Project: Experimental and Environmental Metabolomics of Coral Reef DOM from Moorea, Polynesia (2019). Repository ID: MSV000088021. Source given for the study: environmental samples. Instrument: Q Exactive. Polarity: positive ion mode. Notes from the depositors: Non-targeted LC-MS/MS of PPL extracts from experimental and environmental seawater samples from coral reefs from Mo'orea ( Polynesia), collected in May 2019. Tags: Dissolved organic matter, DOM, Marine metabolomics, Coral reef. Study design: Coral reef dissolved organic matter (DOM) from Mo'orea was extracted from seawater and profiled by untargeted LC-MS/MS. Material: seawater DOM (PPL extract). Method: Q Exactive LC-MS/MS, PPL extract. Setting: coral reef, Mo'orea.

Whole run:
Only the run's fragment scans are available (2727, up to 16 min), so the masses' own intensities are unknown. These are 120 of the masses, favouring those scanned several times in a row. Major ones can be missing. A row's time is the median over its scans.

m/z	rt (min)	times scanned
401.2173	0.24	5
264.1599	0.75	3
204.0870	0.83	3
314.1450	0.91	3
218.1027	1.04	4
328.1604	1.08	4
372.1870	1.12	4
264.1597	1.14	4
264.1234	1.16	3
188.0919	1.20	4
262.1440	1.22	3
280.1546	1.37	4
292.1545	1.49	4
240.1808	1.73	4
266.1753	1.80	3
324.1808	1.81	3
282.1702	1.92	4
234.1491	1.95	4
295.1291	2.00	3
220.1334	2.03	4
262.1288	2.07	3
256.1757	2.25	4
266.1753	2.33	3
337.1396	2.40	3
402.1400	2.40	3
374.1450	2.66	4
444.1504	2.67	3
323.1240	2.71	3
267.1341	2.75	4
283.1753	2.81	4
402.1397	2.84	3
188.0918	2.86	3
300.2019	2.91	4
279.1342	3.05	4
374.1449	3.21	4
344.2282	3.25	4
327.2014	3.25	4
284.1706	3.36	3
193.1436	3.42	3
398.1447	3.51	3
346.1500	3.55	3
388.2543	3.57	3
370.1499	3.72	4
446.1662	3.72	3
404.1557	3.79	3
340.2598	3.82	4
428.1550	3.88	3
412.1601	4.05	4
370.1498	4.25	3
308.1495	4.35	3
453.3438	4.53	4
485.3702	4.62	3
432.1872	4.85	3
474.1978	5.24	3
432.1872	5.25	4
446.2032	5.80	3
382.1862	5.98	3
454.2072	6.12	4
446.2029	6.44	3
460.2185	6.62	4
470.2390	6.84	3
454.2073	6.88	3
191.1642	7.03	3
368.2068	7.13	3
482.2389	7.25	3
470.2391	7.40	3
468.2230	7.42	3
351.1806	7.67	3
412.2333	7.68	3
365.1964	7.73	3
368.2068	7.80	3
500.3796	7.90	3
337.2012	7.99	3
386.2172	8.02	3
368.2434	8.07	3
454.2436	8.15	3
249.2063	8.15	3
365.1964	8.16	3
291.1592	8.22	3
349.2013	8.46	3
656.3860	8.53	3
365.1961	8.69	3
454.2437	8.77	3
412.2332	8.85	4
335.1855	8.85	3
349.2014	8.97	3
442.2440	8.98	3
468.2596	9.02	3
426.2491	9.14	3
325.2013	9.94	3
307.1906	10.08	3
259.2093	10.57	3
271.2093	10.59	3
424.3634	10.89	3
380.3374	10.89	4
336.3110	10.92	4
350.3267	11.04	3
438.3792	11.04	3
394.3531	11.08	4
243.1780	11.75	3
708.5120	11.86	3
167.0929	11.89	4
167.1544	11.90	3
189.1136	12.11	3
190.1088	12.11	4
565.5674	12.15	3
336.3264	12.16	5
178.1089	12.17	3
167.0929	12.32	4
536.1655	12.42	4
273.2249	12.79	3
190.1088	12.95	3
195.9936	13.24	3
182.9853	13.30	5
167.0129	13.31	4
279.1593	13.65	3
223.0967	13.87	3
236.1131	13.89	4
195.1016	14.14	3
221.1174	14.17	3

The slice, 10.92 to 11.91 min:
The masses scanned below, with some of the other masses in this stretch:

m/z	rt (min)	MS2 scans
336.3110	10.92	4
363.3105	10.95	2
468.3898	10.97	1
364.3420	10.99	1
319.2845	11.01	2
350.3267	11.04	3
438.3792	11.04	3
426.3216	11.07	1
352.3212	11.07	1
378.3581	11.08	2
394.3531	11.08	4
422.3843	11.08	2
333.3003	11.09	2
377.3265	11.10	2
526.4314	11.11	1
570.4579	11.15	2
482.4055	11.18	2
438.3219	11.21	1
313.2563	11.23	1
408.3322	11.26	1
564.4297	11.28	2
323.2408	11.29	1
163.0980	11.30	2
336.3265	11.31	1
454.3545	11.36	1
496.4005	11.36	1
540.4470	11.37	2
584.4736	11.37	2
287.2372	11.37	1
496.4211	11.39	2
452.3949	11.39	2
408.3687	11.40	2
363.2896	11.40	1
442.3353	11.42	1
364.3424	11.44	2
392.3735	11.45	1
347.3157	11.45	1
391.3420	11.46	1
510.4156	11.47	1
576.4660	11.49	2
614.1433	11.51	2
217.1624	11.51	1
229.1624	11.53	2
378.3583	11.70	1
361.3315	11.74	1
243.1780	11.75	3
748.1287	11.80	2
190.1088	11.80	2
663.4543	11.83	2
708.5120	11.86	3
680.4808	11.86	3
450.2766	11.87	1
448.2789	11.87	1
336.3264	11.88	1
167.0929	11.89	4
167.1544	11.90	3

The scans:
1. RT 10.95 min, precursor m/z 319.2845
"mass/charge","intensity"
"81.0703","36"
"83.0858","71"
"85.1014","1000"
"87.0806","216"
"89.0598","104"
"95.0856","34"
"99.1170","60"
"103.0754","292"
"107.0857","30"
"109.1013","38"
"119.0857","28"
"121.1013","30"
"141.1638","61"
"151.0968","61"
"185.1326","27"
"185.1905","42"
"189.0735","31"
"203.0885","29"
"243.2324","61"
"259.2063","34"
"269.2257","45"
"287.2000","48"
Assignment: Tentatively Triethylene Glycol Monododecyl Ether, CCCCCCCCCCCCOCCOCCOCCO or a related isomer (C18H38O4, [M+H]+).
Annotated peaks:
  83.0858: C6H11+
  85.1014: C6H13+
  87.0806: C5H11O+
  99.1170: C7H15+
  103.0754: C5H11O2+
  141.1638: C10H21+
  151.0968: C6H15O4+
  185.1905: C12H25O+
  243.2324: C15H31O2+ loss of C3H8O2

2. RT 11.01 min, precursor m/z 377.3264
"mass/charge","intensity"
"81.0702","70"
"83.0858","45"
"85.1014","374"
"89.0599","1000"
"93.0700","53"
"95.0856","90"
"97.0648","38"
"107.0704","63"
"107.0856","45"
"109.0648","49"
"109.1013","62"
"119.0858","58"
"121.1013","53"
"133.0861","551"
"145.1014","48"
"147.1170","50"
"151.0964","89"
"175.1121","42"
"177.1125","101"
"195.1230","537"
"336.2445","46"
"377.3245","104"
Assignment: Tentatively 2-[2-[2-(2-tridecoxyethoxy)ethoxy]ethoxy]ethanol, CCCCCCCCCCCCCOCCOCCOCCOCCO or a related isomer (C21H44O5, [M+H]+). Likely class: Organooxygen compounds.
Annotated peaks:
  81.0702: C6H9+
  83.0858: C6H11+
  85.1014: C6H13+
  93.0700: C7H9+
  95.0856: C7H11+
  107.0704: C4H11O3+
  107.0856: C8H11+
  109.0648: C7H9O+
  109.1013: C8H13+
  119.0858: C9H11+
  121.1013: C9H13+
  145.1014: C11H13+
  147.1170: C11H15+
  151.0964: C6H15O4+
  195.1230: C8H19O5+
  377.3245: precursor

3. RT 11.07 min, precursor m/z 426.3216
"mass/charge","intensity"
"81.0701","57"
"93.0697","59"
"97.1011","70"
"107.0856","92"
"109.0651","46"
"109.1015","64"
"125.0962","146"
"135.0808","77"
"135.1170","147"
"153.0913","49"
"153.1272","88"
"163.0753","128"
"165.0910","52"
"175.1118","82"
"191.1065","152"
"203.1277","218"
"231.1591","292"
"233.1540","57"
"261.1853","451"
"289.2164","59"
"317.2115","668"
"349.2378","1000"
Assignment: Best ion formula, uncertain: C24H44NO5+.
Annotated peaks:
  81.0701: C6H9+
  93.0697: C7H9+
  97.1011: C7H13+
  107.0856: C8H11+
  109.0651: C7H9O+
  109.1015: C8H13+
  125.0962: C8H13O+
  135.0808: C9H11O+
  135.1170: C10H15+
  153.0913: C9H13O2+
  153.1272: C10H17O+
  163.0753: C10H11O2+
  165.0910: C10H13O2+
  175.1118: C12H15O+
  191.1065: C12H15O2+
  203.1277: C10H19O4+
  231.1591: C12H23O4+
  233.1540: C15H21O2+
  349.2378: C21H33O4+

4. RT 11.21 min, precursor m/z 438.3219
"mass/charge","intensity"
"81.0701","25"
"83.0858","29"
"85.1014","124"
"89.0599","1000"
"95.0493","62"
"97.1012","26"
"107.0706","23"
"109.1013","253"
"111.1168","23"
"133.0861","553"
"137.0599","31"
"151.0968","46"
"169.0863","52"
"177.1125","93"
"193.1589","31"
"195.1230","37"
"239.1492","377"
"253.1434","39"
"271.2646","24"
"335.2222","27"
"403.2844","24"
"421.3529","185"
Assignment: Ion C25H44NO5+, likely [M+NH4]+ of C25H40O5; structure open.
Annotated peaks:
  85.1014: C6H13+
  95.0493: C6H7O+
  109.1013: C8H13+
  151.0968: C6H15O4+
  169.0863: C9H13O3+

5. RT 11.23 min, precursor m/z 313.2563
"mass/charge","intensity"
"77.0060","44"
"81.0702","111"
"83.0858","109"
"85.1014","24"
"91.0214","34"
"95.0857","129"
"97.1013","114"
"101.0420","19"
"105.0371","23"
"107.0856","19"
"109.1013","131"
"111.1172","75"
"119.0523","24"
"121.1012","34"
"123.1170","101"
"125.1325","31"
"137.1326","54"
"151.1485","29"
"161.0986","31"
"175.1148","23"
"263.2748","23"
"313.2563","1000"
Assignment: Best ion formula, uncertain: C19H37OS+.
Annotated peaks:
  77.0060: C2H5OS+
  81.0702: C6H9+
  83.0858: C6H11+
  85.1014: C6H13+
  91.0214: C3H7OS+
  95.0857: C7H11+
  97.1013: C7H13+
  101.0420: C5H9S+
  105.0371: C4H9OS+
  107.0856: C8H11+
  109.1013: C8H13+
  111.1172: C8H15+
  119.0523: C5H11OS+
  121.1012: C9H13+
  123.1170: C9H15+
  125.1325: C9H17+
  137.1326: C10H17+
  151.1485: C11H19+
  161.0986: C8H17OS+
  175.1148: C9H19OS+
  313.2563: precursor

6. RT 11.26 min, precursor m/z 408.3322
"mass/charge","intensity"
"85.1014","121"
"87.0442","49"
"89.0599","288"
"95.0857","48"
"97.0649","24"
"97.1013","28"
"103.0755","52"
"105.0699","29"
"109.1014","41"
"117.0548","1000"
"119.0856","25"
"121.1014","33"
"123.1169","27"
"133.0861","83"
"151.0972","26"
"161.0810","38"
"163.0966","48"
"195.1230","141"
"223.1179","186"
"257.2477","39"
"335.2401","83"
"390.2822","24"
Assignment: Likely methyl 2-[2-[2-(2-dodecoxyethoxy)ethoxy]ethoxy]acetate, CCCCCCCCCCCCOCCOCCOCCOCC(=O)OC or a close isomer (C21H42O6, [M+NH4]+).
Annotated peaks:
  85.1014: C6H13+
  87.0442: C4H7O2+
  95.0857: C7H11+
  103.0755: C5H11O2+
  109.1014: C8H13+
  117.0548: C5H9O3+
  163.0966: C7H15O4+
  195.1230: C8H19O5+
  223.1179: C9H19O6+

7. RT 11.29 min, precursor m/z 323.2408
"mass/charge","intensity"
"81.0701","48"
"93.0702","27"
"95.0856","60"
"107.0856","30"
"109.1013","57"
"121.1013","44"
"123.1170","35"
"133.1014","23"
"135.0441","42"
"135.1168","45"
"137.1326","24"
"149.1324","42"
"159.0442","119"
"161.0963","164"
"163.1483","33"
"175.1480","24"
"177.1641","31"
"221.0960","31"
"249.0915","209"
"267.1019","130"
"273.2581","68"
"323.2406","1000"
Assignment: Low-mass fragments fit 163.1483 C12H19+, 149.1324 C11H17+, 137.1326 C10H17+, 135.1168 C10H15+, 133.1014 C10H13+, 123.1170 C9H15+, 121.1013 C9H13+, 109.1013 C8H13+, 107.0856 C8H11+, 95.0856 C7H11+, 93.0702 C7H9+, 81.0701 C6H9+.

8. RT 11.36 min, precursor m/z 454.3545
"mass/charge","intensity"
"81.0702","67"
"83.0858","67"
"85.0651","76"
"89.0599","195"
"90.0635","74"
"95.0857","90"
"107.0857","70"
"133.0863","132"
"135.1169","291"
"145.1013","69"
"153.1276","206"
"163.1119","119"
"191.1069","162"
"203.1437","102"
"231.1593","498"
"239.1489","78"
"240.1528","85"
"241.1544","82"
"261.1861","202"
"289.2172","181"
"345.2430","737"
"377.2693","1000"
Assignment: Low-mass fragments fit 163.1119 C11H15O+, 153.1276 C10H17O+, 145.1013 C11H13+, 135.1169 C10H15+, 133.0863 C6H13O3+, 107.0857 C8H11+, 95.0857 C7H11+, 89.0599 C4H9O2+, 85.0651 C5H9O+, 83.0858 C6H11+, 81.0702 C6H9+. Often a marker: 89.0599 (polyethylene glycol unit); isomers are possible.

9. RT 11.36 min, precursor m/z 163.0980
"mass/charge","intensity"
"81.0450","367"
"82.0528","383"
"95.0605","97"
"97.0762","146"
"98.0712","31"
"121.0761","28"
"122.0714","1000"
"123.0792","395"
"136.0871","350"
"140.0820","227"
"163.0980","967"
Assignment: Composition C8H11N4+; not identified further.
Annotated peaks:
  81.0450: C4H5N2+ loss of C4H6N2
  95.0605: C5H7N2+ loss of C3H4N2
  97.0762: C5H9N2+ loss of C3H2N2
  122.0714: C6H8N3+ loss of C2H3N
  123.0792: C6H9N3+•
  136.0871: C7H10N3+ loss of HCN
  163.0980: precursor

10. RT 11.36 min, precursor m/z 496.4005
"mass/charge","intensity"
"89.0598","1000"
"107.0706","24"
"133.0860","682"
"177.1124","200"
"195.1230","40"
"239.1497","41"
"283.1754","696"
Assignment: Best ion formula, uncertain: C29H54NO5+. This ion alone may not settle the call.

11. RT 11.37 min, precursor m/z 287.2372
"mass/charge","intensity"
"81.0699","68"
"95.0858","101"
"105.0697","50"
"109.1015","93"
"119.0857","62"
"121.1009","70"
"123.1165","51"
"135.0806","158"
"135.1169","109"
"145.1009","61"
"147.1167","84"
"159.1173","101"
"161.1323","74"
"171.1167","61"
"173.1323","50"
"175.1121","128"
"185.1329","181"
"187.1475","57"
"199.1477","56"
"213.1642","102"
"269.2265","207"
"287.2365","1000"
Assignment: Composition C20H31O+; not identified further.
Annotated peaks:
  81.0699: C6H9+
  95.0858: C7H11+
  105.0697: C8H9+
  109.1015: C8H13+
  119.0857: C9H11+
  121.1009: C9H13+
  123.1165: C9H15+
  135.0806: C9H11O+
  135.1169: C10H15+
  145.1009: C11H13+
  147.1167: C11H15+
  159.1173: C12H15+
  161.1323: C12H17+
  171.1167: C13H15+
  173.1323: C13H17+
  175.1121: C12H15O+
  185.1329: C14H17+
  187.1475: C14H19+
  199.1477: C15H19+ loss of C5H12O
  213.1642: C16H21+ loss of C4H10O
  269.2265: C20H29+ loss of H2O
  287.2365: precursor

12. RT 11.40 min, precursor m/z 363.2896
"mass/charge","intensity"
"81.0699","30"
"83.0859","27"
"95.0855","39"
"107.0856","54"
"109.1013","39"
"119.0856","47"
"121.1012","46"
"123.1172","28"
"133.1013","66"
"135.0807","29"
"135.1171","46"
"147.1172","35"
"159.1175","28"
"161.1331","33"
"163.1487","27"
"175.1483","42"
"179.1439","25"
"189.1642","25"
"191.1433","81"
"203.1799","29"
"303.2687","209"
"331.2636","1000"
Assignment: Composition C23H39O3+; not identified further.
Annotated peaks:
  107.0856: C8H11+
  119.0856: C9H11+
  121.1012: C9H13+
  133.1013: C10H13+
  135.1171: C10H15+
  175.1483: C13H19+
  191.1433: C13H19O+
  303.2687: C21H35O+ loss of C2H4O2
  331.2636: C22H35O2+ loss of CH4O

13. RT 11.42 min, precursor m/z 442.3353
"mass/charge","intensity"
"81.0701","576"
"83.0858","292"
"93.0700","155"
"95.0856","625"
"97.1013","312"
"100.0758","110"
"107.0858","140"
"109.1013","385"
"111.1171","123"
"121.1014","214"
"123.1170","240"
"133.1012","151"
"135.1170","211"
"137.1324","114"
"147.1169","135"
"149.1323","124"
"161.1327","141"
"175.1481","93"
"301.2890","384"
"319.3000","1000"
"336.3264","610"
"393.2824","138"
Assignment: Ion C25H48NO3S+; neutral C25H47NO3S, RDBE 3; structure open.
Annotated peaks:
  81.0701: C6H9+
  83.0858: C6H11+
  93.0700: C7H9+
  95.0856: C7H11+
  97.1013: C7H13+
  100.0758: C5H10NO+
  107.0858: C8H11+
  109.1013: C8H13+
  111.1171: C8H15+
  121.1014: C9H13+
  123.1170: C9H15+
  133.1012: C10H13+
  135.1170: C10H15+
  137.1324: C10H17+
  147.1169: C11H15+
  149.1323: C11H17+
  161.1327: C12H17+
  175.1481: C13H19+
  301.2890: C22H37+
  319.3000: C22H39O+
  336.3264: C22H42NO+
  393.2824: C24H41O2S+

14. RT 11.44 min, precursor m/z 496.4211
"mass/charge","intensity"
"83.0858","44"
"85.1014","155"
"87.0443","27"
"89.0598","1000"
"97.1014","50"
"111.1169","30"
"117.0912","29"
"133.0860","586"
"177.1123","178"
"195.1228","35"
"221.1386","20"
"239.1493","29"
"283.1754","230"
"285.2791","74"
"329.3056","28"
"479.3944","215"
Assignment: Ion C26H58NO7+, likely [M+NH4]+ of C26H54O7; structure open.
Annotated peaks:
  83.0858: C6H11+
  85.1014: C6H13+
  97.1014: C7H13+
  283.1754: C12H27O7+
  479.3944: C26H55O7+ loss of NH3
Structure candidates for C26H54O7 [M+NH4]+, most likely first:
  3,6,9,12,15,18-Hexaoxadotriacontan-1-ol, CCCCCCCCCCCCCCOCCOCCOCCOCCOCCOCCO (57%)
  none of these (43%)

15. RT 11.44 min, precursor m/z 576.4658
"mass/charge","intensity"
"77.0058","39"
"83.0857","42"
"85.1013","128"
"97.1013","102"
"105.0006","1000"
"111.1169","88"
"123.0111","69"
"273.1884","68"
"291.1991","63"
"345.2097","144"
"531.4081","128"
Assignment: Ion C32H66NO5S+, likely [M+NH4]+ of C32H62O5S; structure open.
Annotated peaks:
  83.0857: C6H11+
  85.1013: C6H13+
  97.1013: C7H13+
  105.0006: C3H5O2S+
  111.1169: C8H15+
  123.0111: C3H7O3S+
  273.1884: C15H29O2S+
  291.1991: C15H31O3S+
  531.4081: C30H59O5S+ loss of C2H7N

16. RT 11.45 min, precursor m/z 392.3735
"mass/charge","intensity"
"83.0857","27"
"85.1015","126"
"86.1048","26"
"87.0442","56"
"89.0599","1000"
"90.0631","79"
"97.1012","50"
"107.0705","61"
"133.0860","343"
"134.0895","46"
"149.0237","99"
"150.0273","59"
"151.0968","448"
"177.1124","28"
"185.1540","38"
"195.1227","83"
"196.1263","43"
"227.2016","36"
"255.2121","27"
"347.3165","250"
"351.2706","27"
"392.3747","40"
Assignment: Ion C22H50NO4+, likely [M+NH4]+ of C22H46O4; structure open.
Annotated peaks:
  85.1015: C6H13+
  87.0442: C4H7O2+
  97.1012: C7H13+
  107.0705: C4H11O3+
  151.0968: C6H15O4+
  347.3165: C20H43O4+ loss of C2H7N
  392.3747: precursor
Structure candidates for C22H46O4 [M+NH4]+, most likely first:
  2-[2-(2-hexadecoxyethoxy)ethoxy]ethanol, CCCCCCCCCCCCCCCCOCCOCCOCCO (50%)
  none of these (50%)

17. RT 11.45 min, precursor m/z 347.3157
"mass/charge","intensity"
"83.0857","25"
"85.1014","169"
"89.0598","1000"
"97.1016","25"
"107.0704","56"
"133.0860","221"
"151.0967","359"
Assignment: Composition C20H43O4+; not identified further. Likely class: Organooxygen compounds.
Annotated peaks:
  85.1014: C6H13+
  107.0704: C4H11O3+
  151.0967: C6H15O4+

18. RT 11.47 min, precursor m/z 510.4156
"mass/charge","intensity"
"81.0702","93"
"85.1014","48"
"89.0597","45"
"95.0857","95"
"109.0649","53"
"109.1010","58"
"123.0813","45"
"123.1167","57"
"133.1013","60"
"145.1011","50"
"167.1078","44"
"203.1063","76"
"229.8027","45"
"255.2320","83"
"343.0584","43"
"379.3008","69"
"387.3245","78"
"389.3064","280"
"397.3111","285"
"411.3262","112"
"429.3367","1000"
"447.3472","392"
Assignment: Ion C30H56NO5+, likely [M+NH4]+ of C30H52O5; structure open.
Annotated peaks:
  81.0702: C6H9+
  85.1014: C6H13+
  95.0857: C7H11+
  109.0649: C7H9O+
  109.1010: C8H13+
  123.0813: C8H11O+
  123.1167: C9H15+
  133.1013: C10H13+
  145.1011: C11H13+
  203.1063: C13H15O2+
  255.2320: C16H31O2+
  379.3008: C27H39O+
  397.3111: C27H41O2+
  411.3262: C28H43O2+
  429.3367: C28H45O3+
  447.3472: C28H47O4+

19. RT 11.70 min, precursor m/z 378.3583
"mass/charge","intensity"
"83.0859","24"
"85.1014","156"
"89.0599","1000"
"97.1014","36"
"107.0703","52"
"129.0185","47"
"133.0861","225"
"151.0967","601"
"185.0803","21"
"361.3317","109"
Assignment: Tentatively 2-[2-(2-pentadecoxyethoxy)ethoxy]ethanol, CCCCCCCCCCCCCCCOCCOCCOCCO or a related isomer (C21H44O4, [M+NH4]+).
Annotated peaks:
  85.1014: C6H13+
  107.0703: C4H11O3+
  151.0967: C6H15O4+
  361.3317: C21H45O4+ loss of NH3

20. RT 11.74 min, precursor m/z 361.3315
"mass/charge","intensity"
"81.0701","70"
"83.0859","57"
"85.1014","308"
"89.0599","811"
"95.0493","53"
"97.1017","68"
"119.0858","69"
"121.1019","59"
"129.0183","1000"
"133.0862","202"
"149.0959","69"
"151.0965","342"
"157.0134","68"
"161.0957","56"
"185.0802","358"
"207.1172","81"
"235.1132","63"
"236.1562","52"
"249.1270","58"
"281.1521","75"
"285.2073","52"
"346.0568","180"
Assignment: Comes out with scan 19, and the two masses fit one molecule, C21H44O4, as [M+NH4]+ there and [M+H]+ here. So this ion is probably C21H45O4+.
Annotated peaks:
  81.0701: C6H9+
  83.0859: C6H11+
  85.1014: C6H13+
  95.0493: C6H7O+
  97.1017: C7H13+
  119.0858: C9H11+
  121.1019: C9H13+
  151.0965: C6H15O4+

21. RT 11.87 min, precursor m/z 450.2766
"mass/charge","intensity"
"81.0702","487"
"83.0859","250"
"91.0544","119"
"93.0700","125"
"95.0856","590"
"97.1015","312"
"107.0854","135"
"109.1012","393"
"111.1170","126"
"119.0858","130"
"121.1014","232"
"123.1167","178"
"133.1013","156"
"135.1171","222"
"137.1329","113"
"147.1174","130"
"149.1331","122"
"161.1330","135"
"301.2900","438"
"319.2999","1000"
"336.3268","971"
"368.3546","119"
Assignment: Low-mass fragments fit 161.1330 C12H17+, 149.1331 C11H17+, 147.1174 C11H15+, 137.1329 C10H17+, 135.1171 C10H15+, 133.1013 C10H13+, 123.1167 C9H15+, 121.1014 C9H13+, 119.0858 C9H11+, 111.1170 C8H15+, 109.1012 C8H13+, 107.0854 C8H11+, 97.1015 C7H13+, 95.0856 C7H11+, 93.0700 C7H9+, 91.0544 C7H7+, 83.0859 C6H11+, 81.0702 C6H9+.

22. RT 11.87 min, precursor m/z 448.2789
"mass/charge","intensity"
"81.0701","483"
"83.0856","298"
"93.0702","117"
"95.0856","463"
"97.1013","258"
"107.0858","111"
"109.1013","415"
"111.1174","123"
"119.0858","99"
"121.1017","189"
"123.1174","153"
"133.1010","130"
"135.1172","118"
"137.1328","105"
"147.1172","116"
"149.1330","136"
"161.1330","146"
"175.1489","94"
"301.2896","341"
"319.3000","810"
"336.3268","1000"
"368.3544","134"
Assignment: Low-mass fragments fit 161.1330 C12H17+, 149.1330 C11H17+, 147.1172 C11H15+, 137.1328 C10H17+, 135.1172 C10H15+, 133.1010 C10H13+, 123.1174 C9H15+, 121.1017 C9H13+, 119.0858 C9H11+, 111.1174 C8H15+, 109.1013 C8H13+, 107.0858 C8H11+, 97.1013 C7H13+, 95.0856 C7H11+, 93.0702 C7H9+, 83.0856 C6H11+, 81.0701 C6H9+.

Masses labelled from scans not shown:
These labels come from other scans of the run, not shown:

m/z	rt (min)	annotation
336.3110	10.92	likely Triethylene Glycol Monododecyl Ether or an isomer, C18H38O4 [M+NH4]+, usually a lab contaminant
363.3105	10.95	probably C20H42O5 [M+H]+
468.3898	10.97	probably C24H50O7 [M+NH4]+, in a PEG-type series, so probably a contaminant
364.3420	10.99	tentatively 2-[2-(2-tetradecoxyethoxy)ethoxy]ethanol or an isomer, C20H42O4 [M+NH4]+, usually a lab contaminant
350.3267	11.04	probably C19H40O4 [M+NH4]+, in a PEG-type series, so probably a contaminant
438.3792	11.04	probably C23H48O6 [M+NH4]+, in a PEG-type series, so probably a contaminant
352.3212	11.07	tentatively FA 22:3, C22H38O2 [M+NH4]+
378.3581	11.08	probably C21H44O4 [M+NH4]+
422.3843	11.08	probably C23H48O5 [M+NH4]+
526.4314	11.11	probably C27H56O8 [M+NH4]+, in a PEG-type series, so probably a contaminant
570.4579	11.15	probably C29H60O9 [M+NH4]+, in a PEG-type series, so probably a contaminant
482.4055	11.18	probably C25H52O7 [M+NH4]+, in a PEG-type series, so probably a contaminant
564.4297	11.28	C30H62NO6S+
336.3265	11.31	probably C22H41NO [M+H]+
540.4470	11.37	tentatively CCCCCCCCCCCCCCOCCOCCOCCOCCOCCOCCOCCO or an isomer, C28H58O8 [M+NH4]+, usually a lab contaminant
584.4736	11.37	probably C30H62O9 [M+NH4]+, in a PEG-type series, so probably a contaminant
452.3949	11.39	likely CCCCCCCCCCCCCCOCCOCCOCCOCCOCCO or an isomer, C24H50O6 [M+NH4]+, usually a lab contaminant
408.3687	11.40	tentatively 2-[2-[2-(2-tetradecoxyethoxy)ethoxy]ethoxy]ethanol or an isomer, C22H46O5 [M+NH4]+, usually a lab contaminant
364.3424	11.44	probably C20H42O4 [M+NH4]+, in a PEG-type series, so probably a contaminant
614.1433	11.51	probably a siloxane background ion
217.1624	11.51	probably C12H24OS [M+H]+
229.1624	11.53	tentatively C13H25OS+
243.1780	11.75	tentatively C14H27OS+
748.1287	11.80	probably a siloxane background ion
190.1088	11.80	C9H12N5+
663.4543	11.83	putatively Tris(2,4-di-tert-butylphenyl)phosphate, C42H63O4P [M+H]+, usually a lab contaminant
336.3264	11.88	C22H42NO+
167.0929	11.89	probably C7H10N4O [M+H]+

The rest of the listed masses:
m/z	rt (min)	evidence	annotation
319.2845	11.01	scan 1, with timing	probably [M+H]+ of the molecule that gives 336.3110 (likely Triethylene Glycol Monododecyl Ether or an isomer), usually a lab contaminant
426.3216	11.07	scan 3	tentatively C24H44NO5+
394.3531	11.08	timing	probably [M+NH4]+ of the molecule that gives 377.3265 (C21H44O5), usually a lab contaminant
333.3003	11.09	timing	probably [M+H]+ of the molecule that gives 350.3267 (C19H40O4), in a PEG-type series, so probably a contaminant
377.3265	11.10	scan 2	tentatively 2-[2-[2-(2-tridecoxyethoxy)ethoxy]ethoxy]ethanol or an isomer, C21H44O5 [M+H]+, usually a lab contaminant
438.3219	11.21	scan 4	probably C25H40O5 [M+NH4]+
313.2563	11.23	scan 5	tentatively C19H37OS+
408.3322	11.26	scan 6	likely methyl 2-[2-[2-(2-dodecoxyethoxy)ethoxy]ethoxy]acetate or an isomer, C21H42O6 [M+NH4]+, usually a lab contaminant
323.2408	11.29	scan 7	unknown
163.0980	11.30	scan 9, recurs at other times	C8H11N4+ (perhaps background, or a peak's tail)
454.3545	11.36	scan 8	unknown
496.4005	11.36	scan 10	tentatively C29H54NO5+
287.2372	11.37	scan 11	C20H31O+
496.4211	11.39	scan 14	probably C26H54O7 [M+NH4]+, in a PEG-type series, so probably a contaminant
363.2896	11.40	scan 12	C23H39O3+
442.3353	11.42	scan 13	C25H48NO3S+
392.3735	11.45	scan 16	probably C22H46O4 [M+NH4]+
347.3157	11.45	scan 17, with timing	probably [M+H]+ of the molecule that gives 364.3424 (C20H42O4), in a PEG-type series, so probably a contaminant
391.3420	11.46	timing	probably [M+H]+ of the molecule that gives 408.3687 (C22H46O5), usually a lab contaminant
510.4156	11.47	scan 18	probably C30H52O5 [M+NH4]+
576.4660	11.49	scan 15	probably C32H62O5S [M+NH4]+
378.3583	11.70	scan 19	tentatively 2-[2-(2-pentadecoxyethoxy)ethoxy]ethanol or an isomer, C21H44O4 [M+NH4]+, usually a lab contaminant
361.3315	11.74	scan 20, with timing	probably [M+H]+ of the molecule that gives 378.3583 (tentatively 2-[2-(2-pentadecoxyethoxy)ethoxy]ethanol or an isomer), usually a lab contaminant
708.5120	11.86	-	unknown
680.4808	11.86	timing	probably [M+NH4]+ of the molecule that gives 663.4543 (putatively Tris(2,4-di-tert-butylphenyl)phosphate), usually a lab contaminant
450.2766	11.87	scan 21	unknown
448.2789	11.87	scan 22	unknown
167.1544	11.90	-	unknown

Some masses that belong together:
- At 10.92 min, 2 masses probably come from one molecule, likely Triethylene Glycol Monododecyl Ether or an isomer (C18H38O4), usually a lab contaminant: 336.3110 [M+NH4]+ and 319.2845 [M+H]+.
- At 11.04 min, 2 masses probably come from one molecule, C19H40O4, in a PEG-type series, so probably a contaminant: 350.3267 [M+NH4]+ and 333.3003 [M+H]+.
- At 11.10 min, 2 masses probably come from one molecule, tentatively 2-[2-[2-(2-tridecoxyethoxy)ethoxy]ethoxy]ethanol or an isomer (C21H44O5), usually a lab contaminant: 377.3265 [M+H]+ and 394.3531 [M+NH4]+.
- At 11.40 min, 2 masses probably come from one molecule, tentatively 2-[2-[2-(2-tetradecoxyethoxy)ethoxy]ethoxy]ethanol or an isomer (C22H46O5), usually a lab contaminant: 408.3687 [M+NH4]+ and 391.3420 [M+H]+.
- At 11.44 min, 2 masses probably come from one molecule, C20H42O4, in a PEG-type series, so probably a contaminant: 364.3424 [M+NH4]+ and 347.3157 [M+H]+.
- At 11.70 min, 2 masses probably come from one molecule, tentatively 2-[2-(2-pentadecoxyethoxy)ethoxy]ethanol or an isomer (C21H44O4), usually a lab contaminant: 378.3583 [M+NH4]+ and 361.3315 [M+H]+.
- At 11.83 min, 2 masses probably come from one molecule, putatively Tris(2,4-di-tert-butylphenyl)phosphate (C42H63O4P), usually a lab contaminant: 663.4543 [M+H]+ and 680.4808 [M+NH4]+.